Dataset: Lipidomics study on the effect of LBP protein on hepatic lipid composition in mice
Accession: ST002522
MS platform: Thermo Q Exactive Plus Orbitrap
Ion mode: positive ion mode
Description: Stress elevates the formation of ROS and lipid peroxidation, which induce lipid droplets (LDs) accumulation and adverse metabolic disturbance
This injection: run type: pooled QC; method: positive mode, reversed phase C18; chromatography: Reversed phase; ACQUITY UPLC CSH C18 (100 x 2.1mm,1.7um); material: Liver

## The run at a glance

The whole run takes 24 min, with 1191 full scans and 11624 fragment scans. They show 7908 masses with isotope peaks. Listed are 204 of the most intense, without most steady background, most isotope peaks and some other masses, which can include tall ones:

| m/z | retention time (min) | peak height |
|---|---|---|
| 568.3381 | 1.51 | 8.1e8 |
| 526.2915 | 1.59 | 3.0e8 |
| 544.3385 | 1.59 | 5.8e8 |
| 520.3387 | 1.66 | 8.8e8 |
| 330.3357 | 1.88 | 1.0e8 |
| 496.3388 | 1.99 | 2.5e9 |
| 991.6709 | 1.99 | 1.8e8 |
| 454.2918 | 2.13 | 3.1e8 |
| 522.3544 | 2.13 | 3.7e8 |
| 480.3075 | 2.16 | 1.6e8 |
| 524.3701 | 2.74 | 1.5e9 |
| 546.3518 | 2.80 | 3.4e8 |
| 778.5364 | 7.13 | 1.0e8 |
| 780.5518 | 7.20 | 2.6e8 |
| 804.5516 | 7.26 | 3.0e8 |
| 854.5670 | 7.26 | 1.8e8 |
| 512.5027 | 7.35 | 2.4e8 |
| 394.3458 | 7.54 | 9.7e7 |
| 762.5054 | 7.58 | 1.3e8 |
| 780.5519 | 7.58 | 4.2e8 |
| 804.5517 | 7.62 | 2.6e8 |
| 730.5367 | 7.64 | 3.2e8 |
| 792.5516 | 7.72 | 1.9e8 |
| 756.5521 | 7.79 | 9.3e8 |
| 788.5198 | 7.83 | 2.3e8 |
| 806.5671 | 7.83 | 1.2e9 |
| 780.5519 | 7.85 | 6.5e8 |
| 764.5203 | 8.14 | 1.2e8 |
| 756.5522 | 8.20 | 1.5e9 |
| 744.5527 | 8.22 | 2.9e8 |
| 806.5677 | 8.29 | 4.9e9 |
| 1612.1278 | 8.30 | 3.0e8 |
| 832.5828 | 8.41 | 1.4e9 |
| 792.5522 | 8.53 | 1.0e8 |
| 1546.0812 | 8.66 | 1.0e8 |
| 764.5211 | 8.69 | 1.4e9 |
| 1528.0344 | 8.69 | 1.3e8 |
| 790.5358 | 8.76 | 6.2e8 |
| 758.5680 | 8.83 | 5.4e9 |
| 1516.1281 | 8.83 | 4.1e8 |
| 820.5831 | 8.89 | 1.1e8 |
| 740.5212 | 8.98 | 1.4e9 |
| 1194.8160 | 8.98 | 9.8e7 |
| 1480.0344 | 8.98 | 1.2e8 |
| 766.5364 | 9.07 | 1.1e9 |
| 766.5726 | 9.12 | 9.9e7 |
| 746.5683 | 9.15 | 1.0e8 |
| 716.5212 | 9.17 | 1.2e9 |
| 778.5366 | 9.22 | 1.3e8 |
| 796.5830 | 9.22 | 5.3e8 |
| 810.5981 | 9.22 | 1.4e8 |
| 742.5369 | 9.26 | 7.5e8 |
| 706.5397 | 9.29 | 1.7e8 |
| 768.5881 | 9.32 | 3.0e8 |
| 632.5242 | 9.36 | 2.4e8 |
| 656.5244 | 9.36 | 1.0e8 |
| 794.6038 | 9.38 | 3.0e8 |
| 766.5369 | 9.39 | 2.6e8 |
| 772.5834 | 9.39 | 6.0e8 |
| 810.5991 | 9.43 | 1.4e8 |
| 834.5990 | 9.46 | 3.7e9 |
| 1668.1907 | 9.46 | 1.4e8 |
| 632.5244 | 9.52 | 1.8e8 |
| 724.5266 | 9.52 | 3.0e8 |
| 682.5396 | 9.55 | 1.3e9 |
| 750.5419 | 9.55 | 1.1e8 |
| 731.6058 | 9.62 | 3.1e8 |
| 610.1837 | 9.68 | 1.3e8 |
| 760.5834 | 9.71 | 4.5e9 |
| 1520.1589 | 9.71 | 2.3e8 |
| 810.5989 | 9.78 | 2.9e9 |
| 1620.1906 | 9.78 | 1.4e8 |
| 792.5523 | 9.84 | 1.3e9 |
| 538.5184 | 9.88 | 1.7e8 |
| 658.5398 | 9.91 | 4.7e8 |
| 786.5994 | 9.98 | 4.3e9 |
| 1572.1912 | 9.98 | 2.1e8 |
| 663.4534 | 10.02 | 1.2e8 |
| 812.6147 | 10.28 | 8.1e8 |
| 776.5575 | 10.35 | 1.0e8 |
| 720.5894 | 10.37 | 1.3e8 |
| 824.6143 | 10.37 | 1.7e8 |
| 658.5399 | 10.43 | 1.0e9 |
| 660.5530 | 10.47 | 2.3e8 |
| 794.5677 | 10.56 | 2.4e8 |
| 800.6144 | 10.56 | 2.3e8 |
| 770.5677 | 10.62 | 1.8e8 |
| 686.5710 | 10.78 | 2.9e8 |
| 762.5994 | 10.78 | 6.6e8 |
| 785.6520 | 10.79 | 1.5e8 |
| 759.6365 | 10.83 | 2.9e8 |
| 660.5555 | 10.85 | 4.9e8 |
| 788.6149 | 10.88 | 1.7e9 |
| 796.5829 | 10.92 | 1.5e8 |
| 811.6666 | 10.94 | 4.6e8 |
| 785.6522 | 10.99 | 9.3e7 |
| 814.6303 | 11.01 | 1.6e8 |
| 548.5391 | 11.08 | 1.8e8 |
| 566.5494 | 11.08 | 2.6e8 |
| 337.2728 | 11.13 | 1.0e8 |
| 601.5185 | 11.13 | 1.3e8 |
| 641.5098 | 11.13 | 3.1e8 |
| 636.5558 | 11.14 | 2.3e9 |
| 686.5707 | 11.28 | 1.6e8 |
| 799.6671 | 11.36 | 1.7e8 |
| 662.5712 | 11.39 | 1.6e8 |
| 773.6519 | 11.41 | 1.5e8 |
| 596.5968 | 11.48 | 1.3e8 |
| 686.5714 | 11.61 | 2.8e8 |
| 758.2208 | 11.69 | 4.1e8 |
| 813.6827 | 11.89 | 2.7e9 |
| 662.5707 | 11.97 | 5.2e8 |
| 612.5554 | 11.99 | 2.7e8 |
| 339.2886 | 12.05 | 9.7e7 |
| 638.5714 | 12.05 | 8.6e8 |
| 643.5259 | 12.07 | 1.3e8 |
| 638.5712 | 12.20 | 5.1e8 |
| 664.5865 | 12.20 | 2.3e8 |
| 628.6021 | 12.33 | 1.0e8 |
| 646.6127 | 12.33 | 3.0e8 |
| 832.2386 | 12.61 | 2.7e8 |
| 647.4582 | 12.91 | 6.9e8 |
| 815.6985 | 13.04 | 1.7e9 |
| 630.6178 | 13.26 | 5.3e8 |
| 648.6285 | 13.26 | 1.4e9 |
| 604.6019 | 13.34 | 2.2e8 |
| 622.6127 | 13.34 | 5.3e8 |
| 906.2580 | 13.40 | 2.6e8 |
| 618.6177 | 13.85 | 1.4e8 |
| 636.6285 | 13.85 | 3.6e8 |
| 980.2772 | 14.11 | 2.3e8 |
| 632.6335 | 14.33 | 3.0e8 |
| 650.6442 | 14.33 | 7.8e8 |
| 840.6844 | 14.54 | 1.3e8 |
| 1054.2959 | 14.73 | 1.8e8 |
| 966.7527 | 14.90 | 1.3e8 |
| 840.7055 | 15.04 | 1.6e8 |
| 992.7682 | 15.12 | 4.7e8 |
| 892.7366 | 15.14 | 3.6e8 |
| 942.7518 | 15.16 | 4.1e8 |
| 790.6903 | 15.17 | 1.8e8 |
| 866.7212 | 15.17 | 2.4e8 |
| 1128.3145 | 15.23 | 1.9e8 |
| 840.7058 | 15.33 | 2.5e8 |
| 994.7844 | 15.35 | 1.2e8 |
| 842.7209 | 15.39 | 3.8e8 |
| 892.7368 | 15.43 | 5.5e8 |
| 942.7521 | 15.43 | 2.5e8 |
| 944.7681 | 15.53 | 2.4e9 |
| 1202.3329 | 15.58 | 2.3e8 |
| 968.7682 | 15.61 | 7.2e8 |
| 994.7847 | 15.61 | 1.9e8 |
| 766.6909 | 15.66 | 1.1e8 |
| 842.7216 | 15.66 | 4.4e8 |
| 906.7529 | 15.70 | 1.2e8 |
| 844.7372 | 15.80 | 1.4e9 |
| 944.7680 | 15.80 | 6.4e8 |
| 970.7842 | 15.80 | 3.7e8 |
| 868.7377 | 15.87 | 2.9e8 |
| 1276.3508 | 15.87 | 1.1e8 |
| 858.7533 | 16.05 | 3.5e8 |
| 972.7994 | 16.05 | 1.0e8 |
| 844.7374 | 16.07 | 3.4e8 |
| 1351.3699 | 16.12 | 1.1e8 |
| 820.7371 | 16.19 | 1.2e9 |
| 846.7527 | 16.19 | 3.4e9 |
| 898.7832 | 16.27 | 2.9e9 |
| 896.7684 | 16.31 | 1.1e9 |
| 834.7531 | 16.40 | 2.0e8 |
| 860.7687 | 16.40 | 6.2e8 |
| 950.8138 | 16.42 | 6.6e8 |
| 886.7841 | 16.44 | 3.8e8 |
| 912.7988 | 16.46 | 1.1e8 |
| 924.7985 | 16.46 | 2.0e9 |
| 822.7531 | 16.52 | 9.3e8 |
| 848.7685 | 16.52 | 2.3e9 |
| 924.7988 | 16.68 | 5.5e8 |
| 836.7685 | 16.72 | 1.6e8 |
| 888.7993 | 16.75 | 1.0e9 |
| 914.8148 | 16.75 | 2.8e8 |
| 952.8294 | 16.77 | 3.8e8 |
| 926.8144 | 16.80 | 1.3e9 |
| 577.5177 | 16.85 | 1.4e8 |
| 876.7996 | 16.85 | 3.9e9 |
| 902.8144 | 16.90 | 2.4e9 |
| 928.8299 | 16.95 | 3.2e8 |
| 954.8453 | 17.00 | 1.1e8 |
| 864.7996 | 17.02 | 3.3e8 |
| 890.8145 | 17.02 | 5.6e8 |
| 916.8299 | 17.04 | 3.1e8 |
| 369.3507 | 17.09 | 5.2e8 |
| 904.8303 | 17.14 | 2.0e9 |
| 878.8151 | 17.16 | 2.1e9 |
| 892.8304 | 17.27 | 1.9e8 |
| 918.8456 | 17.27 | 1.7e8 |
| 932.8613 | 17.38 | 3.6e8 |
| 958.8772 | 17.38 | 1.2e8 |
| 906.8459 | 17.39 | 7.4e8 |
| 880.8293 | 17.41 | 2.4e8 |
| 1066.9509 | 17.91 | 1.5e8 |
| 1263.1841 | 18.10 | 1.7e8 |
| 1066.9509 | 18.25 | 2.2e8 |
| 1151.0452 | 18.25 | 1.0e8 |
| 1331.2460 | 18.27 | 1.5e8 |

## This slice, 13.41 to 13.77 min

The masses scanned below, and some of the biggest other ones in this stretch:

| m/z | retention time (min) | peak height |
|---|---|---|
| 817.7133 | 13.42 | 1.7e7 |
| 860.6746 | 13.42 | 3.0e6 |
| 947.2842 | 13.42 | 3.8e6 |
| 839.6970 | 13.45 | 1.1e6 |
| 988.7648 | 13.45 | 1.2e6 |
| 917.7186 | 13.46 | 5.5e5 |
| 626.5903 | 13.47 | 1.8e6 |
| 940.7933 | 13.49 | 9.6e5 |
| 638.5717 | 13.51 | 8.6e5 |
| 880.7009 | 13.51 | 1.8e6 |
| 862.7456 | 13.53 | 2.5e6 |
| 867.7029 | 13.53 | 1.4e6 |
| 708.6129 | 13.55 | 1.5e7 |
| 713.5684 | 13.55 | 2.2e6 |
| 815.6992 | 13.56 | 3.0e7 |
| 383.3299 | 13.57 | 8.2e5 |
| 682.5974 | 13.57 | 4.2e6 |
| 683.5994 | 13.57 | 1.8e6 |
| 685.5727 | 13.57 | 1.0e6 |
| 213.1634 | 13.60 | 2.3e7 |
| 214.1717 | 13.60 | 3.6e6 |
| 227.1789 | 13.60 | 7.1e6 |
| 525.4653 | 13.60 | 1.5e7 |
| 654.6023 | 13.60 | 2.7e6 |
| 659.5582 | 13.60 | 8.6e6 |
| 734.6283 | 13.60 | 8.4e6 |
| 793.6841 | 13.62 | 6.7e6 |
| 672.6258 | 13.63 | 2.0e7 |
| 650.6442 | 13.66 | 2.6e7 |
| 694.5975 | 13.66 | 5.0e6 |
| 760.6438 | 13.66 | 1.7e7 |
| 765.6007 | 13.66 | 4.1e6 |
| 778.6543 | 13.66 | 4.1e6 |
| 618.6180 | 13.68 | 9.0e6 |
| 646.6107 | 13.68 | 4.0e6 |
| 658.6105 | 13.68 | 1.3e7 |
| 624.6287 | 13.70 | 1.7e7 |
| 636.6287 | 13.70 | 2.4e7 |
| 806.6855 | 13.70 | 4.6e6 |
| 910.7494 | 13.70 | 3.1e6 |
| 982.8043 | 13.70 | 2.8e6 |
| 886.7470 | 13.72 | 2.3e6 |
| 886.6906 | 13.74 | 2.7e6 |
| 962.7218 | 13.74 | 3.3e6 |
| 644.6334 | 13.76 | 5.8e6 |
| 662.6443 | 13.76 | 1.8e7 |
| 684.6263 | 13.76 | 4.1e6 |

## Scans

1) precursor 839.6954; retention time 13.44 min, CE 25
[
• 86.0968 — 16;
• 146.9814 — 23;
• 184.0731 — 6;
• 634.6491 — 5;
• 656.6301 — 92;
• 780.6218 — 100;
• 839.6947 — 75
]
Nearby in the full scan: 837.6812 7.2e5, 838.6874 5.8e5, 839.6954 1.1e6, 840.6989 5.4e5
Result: Tentative composition C47H97N2NaO6P+. Estimated probability 0.80. Class: Sphingolipids.
Peak formulas, by exact mass:
  86.0968 C5H12N+
  146.9814 C2H5NaO4P+
  634.6491 C42H84NO2+
  839.6947 precursor

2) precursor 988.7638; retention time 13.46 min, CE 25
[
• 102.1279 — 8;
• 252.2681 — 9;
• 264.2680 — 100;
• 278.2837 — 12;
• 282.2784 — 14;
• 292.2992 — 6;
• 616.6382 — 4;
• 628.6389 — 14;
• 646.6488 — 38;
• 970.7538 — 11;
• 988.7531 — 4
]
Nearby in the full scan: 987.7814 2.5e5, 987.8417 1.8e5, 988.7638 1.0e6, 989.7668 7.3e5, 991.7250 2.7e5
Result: Ion C55H106NO13+, likely [M+H]+ of C55H105NO13; structure open. Estimated probability 0.99.
Peak formulas, by exact mass:
  102.1279 C6H16N+
  252.2681 C17H34N+
  264.2680 C18H34N+
  278.2837 C19H36N+
  292.2992 C20H38N+
  628.6389 C43H82NO+
  646.6488 C43H84NO2+
  970.7538 C55H104NO12+

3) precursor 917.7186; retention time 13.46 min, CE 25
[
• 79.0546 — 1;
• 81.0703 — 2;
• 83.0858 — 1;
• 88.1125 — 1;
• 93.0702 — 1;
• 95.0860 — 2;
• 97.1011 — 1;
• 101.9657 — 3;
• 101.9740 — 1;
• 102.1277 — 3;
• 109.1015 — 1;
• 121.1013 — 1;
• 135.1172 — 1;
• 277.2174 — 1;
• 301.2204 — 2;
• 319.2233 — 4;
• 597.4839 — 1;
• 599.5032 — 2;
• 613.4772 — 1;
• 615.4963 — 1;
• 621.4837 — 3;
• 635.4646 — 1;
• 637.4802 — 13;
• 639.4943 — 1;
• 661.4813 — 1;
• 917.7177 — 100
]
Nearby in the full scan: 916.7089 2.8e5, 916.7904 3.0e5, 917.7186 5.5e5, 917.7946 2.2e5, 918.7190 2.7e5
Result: Tentative composition C57H98NaO7+.
Peak formulas, by exact mass:
  79.0546 C6H7+
  81.0703 C6H9+
  83.0858 C6H11+
  93.0702 C7H9+
  95.0860 C7H11+
  109.1015 C8H13+
  121.1013 C9H13+
  135.1172 C10H15+
  277.2174 C18H29O2+
  597.4839 C37H66NaO4+
  615.4963 C37H68NaO5+
  635.4646 C39H64NaO5+
  637.4802 C39H66NaO5+
  661.4813 C41H66NaO5+
  917.7177 precursor

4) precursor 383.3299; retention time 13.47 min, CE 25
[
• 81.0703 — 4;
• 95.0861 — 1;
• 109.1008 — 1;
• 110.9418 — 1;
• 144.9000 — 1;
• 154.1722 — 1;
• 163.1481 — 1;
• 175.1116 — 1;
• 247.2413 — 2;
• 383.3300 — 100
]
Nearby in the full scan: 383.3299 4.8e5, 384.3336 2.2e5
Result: The ion is C27H43O+. Estimated probability 1.00. Class: Steroids and steroid derivatives.
Peak formulas, by exact mass:
  81.0703 C6H9+
  95.0861 C7H11+
  109.1008 C8H13+
  163.1481 C12H19+
  175.1116 C12H15O+
  383.3300 precursor
Candidates, with the chance of each:
  3,5-cholestadien-7-one, CC(C)CCCC(C)C1CCC2C3C(=O)C=C4C=CCCC4(C)C3CCC12C as [M+H]+ (48%)
  CC(C)CCCC(C)C1CCC2C3=CC=C4CC(=O)CCC4(C)C3CCC21C as [M+H]+ (14%)
  7-Oxocholesterol, CC(C)CCCC(C)C1CCC2C3C(=O)C=C4CC(O)CCC4(C)C3CCC12C as [M+H-H2O]+ (7%)
  CC(C)CCCC(C)C1CCC2C3C(C=O)=C4C=CCCC4(C)C3CCC12C as [M+H]+ (4%)
  something else (27%)

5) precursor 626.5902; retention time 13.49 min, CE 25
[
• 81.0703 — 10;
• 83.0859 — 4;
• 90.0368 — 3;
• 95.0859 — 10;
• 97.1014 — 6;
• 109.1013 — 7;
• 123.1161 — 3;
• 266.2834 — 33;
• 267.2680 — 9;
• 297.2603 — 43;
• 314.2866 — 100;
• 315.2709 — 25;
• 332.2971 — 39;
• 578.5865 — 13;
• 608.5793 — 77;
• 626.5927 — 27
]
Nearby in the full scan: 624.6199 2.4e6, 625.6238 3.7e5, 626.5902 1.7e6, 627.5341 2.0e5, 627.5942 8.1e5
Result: Ion C39H80NO2S+, likely [M+H]+ of C39H79NO2S; structure open.

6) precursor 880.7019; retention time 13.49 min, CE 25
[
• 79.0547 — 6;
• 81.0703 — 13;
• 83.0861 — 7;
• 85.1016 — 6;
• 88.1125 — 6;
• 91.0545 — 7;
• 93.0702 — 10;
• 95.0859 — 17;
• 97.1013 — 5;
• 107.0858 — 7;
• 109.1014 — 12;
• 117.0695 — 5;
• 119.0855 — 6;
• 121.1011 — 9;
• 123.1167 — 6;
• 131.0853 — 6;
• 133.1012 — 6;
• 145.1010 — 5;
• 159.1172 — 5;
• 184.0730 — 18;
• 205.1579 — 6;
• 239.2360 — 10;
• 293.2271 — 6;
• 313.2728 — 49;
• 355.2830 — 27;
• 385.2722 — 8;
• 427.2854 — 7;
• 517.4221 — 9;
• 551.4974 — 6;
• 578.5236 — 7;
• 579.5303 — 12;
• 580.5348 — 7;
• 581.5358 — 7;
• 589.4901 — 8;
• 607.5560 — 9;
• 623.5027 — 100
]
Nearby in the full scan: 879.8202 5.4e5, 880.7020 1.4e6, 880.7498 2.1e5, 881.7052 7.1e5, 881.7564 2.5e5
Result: Fragments with one fitting formula: 145.1010 C11H13+, 133.1012 C10H13+, 131.0853 C10H11+, 123.1167 C9H15+, 121.1011 C9H13+, 119.0855 C9H11+, 117.0695 C9H9+, 109.1014 C8H13+, 107.0858 C8H11+, 97.1013 C7H13+, 95.0859 C7H11+, 93.0702 C7H9+, 91.0545 C7H7+, 88.1125 C5H14N+, 85.1016 C6H13+, 83.0861 C6H11+, 81.0703 C6H9+, 79.0547 C6H7+.

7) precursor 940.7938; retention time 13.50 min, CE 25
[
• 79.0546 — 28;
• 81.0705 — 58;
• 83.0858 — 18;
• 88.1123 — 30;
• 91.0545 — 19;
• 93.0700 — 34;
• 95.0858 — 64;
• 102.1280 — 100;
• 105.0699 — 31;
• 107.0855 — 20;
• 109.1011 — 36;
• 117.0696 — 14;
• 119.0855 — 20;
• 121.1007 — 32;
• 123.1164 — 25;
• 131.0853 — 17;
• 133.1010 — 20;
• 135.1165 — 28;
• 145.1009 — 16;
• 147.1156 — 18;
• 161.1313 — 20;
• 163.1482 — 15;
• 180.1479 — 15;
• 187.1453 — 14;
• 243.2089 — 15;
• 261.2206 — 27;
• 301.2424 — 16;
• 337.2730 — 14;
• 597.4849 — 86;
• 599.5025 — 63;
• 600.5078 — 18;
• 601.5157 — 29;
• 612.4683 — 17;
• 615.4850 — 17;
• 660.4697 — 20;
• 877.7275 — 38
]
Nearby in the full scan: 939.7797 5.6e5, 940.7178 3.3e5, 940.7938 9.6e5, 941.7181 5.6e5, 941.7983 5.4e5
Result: The ion is C59H106NO7+. This scan alone may not settle the call. Estimated probability 0.90.
Peak formulas, by exact mass:
  79.0546 C6H7+
  81.0705 C6H9+
  83.0858 C6H11+
  91.0545 C7H7+
  93.0700 C7H9+
  95.0858 C7H11+
  105.0699 C8H9+
  107.0855 C8H11+
  109.1011 C8H13+
  117.0696 C9H9+
  119.0855 C9H11+
  121.1007 C9H13+
  123.1164 C9H15+
  131.0853 C10H11+
  133.1010 C10H13+
  135.1165 C10H15+
  145.1009 C11H13+
  163.1482 C12H19+
  337.2730 C21H37O3+
  599.5025 C39H67O4+
  615.4850 C38H65NO5+•
  877.7275 C57H97O6+

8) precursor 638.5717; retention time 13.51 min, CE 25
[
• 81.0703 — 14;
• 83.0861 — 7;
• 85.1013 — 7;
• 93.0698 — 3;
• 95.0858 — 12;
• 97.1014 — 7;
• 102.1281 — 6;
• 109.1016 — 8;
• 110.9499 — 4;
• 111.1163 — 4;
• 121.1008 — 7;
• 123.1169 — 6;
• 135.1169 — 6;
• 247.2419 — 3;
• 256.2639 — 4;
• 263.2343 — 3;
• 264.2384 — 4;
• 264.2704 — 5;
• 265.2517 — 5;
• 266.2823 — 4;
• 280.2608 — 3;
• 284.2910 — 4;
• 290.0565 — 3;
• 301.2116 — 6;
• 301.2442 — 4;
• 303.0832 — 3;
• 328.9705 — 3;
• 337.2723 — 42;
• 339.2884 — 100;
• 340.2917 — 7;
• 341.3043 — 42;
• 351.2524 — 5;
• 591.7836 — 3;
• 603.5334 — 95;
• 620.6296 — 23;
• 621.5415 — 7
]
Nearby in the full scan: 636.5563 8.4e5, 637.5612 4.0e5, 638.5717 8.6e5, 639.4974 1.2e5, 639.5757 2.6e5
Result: Fragments are those of a diacylglycerol. Mass fits DG 36:2, C39H72O5, as [M+NH4]+.
Peak formulas, by exact mass:
  81.0703 C6H9+
  83.0861 C6H11+
  85.1013 C6H13+
  95.0858 C7H11+
  97.1014 C7H13+
  102.1281 C6H16N+
  109.1016 C8H13+
  111.1163 C8H15+
  121.1008 C9H13+
  123.1169 C9H15+
  135.1169 C10H15+
  341.3043 C21H41O3+
  603.5334 C39H71O4+

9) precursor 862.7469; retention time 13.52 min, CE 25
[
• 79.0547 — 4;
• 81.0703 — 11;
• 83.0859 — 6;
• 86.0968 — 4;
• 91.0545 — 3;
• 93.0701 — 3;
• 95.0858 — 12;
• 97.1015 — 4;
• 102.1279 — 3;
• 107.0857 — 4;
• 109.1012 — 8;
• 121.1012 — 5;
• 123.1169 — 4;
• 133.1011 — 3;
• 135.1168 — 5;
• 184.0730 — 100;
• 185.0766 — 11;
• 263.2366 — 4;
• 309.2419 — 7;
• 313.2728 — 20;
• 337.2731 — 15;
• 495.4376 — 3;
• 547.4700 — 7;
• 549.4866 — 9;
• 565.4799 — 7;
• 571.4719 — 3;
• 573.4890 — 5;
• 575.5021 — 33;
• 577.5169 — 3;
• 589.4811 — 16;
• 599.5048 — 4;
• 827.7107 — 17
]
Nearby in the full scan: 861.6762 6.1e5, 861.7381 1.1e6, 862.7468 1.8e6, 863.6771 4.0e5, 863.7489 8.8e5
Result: Losses from the precursor: H2O + NH3 to 827.7107. Fragments with one fitting formula: 109.1012 C8H13+, 95.0858 C7H11+, 83.0859 C6H11+, 81.0703 C6H9+.

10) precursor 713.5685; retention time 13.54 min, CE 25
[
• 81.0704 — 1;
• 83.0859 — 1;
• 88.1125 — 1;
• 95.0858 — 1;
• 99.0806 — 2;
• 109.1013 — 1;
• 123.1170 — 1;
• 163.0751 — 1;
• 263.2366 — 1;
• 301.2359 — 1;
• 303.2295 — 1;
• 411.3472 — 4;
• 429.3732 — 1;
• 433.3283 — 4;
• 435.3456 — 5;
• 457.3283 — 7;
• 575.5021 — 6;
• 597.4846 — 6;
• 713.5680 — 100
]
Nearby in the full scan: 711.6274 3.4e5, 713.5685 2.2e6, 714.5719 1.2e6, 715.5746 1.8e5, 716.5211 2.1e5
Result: Ion C43H78NaO6+, likely [M+Na]+ of C43H78O6; structure open. Estimated probability 0.94.
Peak formulas, by exact mass:
  81.0704 C6H9+
  83.0859 C6H11+
  95.0858 C7H11+
  99.0806 C6H11O+
  109.1013 C8H13+
  123.1170 C9H15+
  163.0751 C10H11O2+
  263.2366 C18H31O+
  303.2295 C18H32NaO2+
  429.3732 C29H49O2+
  433.3283 C25H46NaO4+
  435.3456 C25H48NaO4+
  457.3283 C27H46NaO4+
  597.4846 C37H66NaO4+
  713.5680 precursor

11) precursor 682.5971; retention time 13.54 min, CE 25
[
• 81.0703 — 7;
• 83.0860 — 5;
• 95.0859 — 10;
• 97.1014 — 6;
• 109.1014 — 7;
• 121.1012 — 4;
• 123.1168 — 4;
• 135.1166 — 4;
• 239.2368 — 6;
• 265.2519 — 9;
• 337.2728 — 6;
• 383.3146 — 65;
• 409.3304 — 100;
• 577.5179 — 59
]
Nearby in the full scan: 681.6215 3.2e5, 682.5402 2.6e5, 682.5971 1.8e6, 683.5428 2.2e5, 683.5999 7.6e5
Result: Ion C41H80NO6+, likely [M+NH4]+ of C41H76O6; structure open. Estimated probability 0.99. Class: Glycerolipids.
Peak formulas, by exact mass:
  81.0703 C6H9+
  83.0860 C6H11+
  95.0859 C7H11+
  97.1014 C7H13+
  109.1014 C8H13+
  135.1166 C10H15+
  239.2368 C16H31O+
  409.3304 C25H45O4+
  577.5179 C37H69O4+

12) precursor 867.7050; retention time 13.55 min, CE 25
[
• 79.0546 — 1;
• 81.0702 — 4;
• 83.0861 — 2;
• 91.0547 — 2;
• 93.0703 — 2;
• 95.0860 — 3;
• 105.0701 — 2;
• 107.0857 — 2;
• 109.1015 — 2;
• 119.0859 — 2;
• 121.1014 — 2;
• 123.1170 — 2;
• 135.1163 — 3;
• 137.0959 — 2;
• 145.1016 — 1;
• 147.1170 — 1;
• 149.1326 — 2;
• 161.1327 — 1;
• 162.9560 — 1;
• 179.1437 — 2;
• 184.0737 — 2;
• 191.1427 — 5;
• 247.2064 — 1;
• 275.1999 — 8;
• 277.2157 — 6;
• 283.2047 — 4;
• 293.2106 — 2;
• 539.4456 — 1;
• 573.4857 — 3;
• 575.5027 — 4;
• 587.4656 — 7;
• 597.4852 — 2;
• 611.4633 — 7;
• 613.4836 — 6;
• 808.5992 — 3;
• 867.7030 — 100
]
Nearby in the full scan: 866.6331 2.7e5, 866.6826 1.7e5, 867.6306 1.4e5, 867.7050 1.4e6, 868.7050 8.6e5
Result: Fragments with one fitting formula: 161.1327 C12H17+, 149.1326 C11H17+, 147.1170 C11H15+, 145.1016 C11H13+, 123.1170 C9H15+, 121.1014 C9H13+, 119.0859 C9H11+, 109.1015 C8H13+, 107.0857 C8H11+, 105.0701 C8H9+, 95.0860 C7H11+, 93.0703 C7H9+, 91.0547 C7H7+, 83.0861 C6H11+, 81.0702 C6H9+, 79.0546 C6H7+.

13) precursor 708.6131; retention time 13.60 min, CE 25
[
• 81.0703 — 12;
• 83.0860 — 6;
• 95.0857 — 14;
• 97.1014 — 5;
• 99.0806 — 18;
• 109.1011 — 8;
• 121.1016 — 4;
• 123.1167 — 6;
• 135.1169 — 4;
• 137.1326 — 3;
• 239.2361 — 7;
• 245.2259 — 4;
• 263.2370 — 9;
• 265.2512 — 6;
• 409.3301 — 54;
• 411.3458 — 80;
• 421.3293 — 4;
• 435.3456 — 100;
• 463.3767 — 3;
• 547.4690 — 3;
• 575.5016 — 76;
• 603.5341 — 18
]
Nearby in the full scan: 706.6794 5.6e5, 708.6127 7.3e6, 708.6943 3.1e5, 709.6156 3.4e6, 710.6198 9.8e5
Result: Elutes with scan 10, and the two masses fit one molecule, C43H78O6, as [M+Na]+ there and [M+NH4]+ here. [M+NH4]+ of TG 40:2, C43H78O6 (rule-based lipid annotation).
Peak formulas, by exact mass:
  81.0703 C6H9+
  83.0860 C6H11+
  95.0857 C7H11+
  97.1014 C7H13+
  99.0806 C6H11O+
  109.1011 C8H13+
  121.1016 C9H13+
  123.1167 C9H15+
  135.1169 C10H15+
  263.2370 C18H31O+
  603.5341 C39H71O4+

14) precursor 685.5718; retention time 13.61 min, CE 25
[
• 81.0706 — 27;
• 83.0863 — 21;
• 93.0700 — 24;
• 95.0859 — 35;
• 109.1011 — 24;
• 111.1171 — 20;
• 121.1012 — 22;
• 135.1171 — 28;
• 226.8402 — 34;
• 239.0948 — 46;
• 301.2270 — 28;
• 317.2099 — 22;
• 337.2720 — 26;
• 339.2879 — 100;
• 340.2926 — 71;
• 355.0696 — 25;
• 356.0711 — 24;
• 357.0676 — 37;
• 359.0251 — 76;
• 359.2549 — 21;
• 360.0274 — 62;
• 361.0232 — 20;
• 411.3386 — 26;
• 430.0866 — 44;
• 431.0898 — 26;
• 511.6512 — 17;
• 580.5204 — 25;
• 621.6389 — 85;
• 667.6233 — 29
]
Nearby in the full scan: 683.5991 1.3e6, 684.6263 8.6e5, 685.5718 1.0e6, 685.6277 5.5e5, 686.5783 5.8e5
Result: Fragments with one fitting formula: 135.1171 C10H15+, 121.1012 C9H13+, 111.1171 C8H15+, 109.1011 C8H13+, 95.0859 C7H11+, 93.0700 C7H9+, 83.0863 C6H11+, 81.0706 C6H9+.

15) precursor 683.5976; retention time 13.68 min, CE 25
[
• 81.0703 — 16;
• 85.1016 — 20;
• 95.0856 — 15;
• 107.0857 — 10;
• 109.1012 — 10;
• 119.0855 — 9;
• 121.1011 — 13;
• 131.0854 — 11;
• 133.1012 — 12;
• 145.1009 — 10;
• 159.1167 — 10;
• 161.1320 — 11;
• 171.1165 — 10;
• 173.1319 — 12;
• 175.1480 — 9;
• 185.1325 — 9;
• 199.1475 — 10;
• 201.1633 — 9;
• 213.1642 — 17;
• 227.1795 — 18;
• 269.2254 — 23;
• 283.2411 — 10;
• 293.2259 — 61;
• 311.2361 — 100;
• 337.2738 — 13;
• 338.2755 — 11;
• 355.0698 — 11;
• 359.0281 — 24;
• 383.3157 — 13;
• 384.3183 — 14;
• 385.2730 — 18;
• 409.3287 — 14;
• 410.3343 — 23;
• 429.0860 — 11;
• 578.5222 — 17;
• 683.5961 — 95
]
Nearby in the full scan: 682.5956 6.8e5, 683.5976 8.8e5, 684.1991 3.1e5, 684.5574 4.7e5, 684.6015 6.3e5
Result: Tentative composition C45H79O4+. Estimated probability 0.86.
Peak formulas, by exact mass:
  81.0703 C6H9+
  85.1016 C6H13+
  95.0856 C7H11+
  107.0857 C8H11+
  109.1012 C8H13+
  119.0855 C9H11+
  121.1011 C9H13+
  131.0854 C10H11+
  133.1012 C10H13+
  145.1009 C11H13+
  159.1167 C12H15+
  161.1320 C12H17+
  171.1165 C13H15+
  173.1319 C13H17+
  175.1480 C13H19+
  185.1325 C14H17+
  201.1633 C15H21+
  213.1642 C16H21+
  227.1795 C17H23+
  293.2259 C22H29+
  337.2738 C21H37O3+
  383.3157 C23H43O4+
  385.2730 C25H37O3+
  683.5961 precursor

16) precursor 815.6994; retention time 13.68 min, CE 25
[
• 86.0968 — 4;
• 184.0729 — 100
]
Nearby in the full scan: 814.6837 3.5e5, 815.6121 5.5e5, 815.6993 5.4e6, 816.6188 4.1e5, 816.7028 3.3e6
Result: Ion C47H96N2O6P+, likely [M+H]+ of C47H95N2O6P; structure open. Estimated probability 0.88.
Peak formulas, by exact mass:
  184.0729 C5H15NO4P+

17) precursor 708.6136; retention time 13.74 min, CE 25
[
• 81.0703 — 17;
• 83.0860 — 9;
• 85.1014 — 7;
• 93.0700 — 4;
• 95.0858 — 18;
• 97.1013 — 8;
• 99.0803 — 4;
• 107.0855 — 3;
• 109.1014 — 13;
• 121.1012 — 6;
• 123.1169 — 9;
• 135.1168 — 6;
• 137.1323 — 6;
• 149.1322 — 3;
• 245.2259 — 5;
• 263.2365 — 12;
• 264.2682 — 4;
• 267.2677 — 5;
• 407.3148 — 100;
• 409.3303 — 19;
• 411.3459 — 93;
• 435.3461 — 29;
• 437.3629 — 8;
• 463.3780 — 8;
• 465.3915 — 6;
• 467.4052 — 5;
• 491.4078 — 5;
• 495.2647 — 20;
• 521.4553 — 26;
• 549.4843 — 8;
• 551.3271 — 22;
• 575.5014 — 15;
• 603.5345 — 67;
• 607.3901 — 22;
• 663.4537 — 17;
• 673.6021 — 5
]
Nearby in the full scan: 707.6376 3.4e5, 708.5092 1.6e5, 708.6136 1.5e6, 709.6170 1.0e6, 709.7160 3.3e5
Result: This mass peaks at the same time as that of scan 10, and together they fit one molecule, C43H78O6, as [M+Na]+ there and [M+NH4]+ here. [M+NH4]+ of TG 40:2, C43H78O6 (rule-based lipid annotation).
Peak formulas, by exact mass:
  81.0703 C6H9+
  83.0860 C6H11+
  85.1014 C6H13+
  95.0858 C7H11+
  97.1013 C7H13+
  99.0803 C6H11O+
  109.1014 C8H13+
  121.1012 C9H13+
  123.1169 C9H15+
  135.1168 C10H15+
  137.1323 C10H17+
  245.2259 C18H29+
  263.2365 C18H31O+
  267.2677 C18H35O+
  407.3148 C25H43O4+
  435.3461 C27H47O4+
  437.3629 C27H49O4+
  463.3780 C29H51O4+
  521.4553 C33H61O4+
  603.5345 C39H71O4+

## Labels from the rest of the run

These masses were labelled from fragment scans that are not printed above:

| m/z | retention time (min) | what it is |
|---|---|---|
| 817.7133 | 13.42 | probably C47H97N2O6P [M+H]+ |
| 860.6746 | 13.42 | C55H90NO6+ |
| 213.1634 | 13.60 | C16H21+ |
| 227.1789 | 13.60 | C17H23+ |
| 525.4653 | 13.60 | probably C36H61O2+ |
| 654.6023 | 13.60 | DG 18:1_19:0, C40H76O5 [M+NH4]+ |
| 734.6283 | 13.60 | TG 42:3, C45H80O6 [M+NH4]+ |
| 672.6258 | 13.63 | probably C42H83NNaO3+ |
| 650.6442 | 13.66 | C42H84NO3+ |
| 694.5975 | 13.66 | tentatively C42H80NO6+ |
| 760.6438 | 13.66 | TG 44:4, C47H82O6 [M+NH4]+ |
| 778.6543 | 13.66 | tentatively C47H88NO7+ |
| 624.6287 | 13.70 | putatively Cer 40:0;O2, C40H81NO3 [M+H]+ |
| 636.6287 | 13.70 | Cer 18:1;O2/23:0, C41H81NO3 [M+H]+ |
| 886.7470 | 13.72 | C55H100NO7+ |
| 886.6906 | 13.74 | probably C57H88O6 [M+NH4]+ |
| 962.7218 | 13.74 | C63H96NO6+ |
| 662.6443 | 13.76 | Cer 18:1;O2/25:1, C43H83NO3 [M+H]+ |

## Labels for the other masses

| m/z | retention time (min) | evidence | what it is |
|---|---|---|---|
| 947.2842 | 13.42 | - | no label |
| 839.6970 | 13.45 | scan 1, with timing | probably [M+Na]+ of the molecule that gives 817.7133 (C47H97N2O6P) |
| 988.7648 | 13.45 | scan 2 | probably C55H105NO13 [M+H]+ |
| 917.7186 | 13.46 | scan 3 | tentatively C57H98NaO7+ |
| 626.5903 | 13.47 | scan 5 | probably C39H79NO2S [M+H]+ |
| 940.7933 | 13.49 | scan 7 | probably C59H106NO7+ |
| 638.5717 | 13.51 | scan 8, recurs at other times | DG 36:2, C39H72O5 [M+NH4]+ (perhaps background, or a peak's tail) |
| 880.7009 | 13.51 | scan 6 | no label |
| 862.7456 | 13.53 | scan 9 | no label |
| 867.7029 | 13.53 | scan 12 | no label |
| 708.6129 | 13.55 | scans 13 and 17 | TG 40:2, C43H78O6 [M+NH4]+ |
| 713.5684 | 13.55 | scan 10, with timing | probably [M+Na]+ of the molecule that gives 708.6129 (TG 40:2) |
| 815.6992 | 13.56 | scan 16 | probably C47H95N2O6P [M+H]+ |
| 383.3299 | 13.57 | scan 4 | C27H43O+ |
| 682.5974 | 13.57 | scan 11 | probably C41H76O6 [M+NH4]+ |
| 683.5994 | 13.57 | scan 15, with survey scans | probably an isotope peak of 682.5974, and not the ion that its scan alone suggests |
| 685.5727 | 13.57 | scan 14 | no label |
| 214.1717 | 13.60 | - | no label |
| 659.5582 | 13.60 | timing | probably [M+Na]+ of the molecule that gives 654.6023 (DG 18:1_19:0) |
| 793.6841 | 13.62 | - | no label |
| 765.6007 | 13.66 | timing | probably [M+Na]+ of the molecule that gives 760.6438 (TG 44:4) |
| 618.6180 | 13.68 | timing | probably [M+H-H2O]+ of the molecule that gives 636.6287 (Cer 18:1;O2/23:0) |
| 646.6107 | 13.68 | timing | probably [M+Na]+ of the molecule that gives 624.6287 (putatively Cer 40:0;O2) |
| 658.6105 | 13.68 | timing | probably [M+Na]+ of the molecule that gives 636.6287 (Cer 18:1;O2/23:0) |
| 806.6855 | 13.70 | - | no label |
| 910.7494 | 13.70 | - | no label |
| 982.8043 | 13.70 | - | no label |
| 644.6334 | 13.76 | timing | probably [M+H-H2O]+ of the molecule that gives 662.6443 (Cer 18:1;O2/25:1) |
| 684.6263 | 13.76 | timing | probably [M+Na]+ of the molecule that gives 662.6443 (Cer 18:1;O2/25:1) |

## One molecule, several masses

- At 13.42 min, 2 masses probably come from one molecule, C47H97N2O6P: 817.7133 [M+H]+ and 839.6970 [M+Na]+.
- At 13.55 min, 2 masses probably come from one molecule, TG 40:2 (C43H78O6): 708.6129 [M+NH4]+ and 713.5684 [M+Na]+.
- At 13.60 min, 2 masses probably come from one molecule, DG 18:1_19:0 (C40H76O5): 654.6023 [M+NH4]+ and 659.5582 [M+Na]+.
- At 13.66 min, 2 masses probably come from one molecule, TG 44:4 (C47H82O6): 760.6438 [M+NH4]+ and 765.6007 [M+Na]+.
- At 13.70 min, 3 masses probably come from one molecule, Cer 18:1;O2/23:0 (C41H81NO3): 636.6287 [M+H]+, 658.6105 [M+Na]+ and 618.6180 [M+H-H2O]+.
- At 13.70 min, 2 masses probably come from one molecule, putatively Cer 40:0;O2 (C40H81NO3): 624.6287 [M+H]+ and 646.6107 [M+Na]+.
- At 13.76 min, 3 masses probably come from one molecule, Cer 18:1;O2/25:1 (C43H83NO3): 662.6443 [M+H]+, 684.6263 [M+Na]+ and 644.6334 [M+H-H2O]+.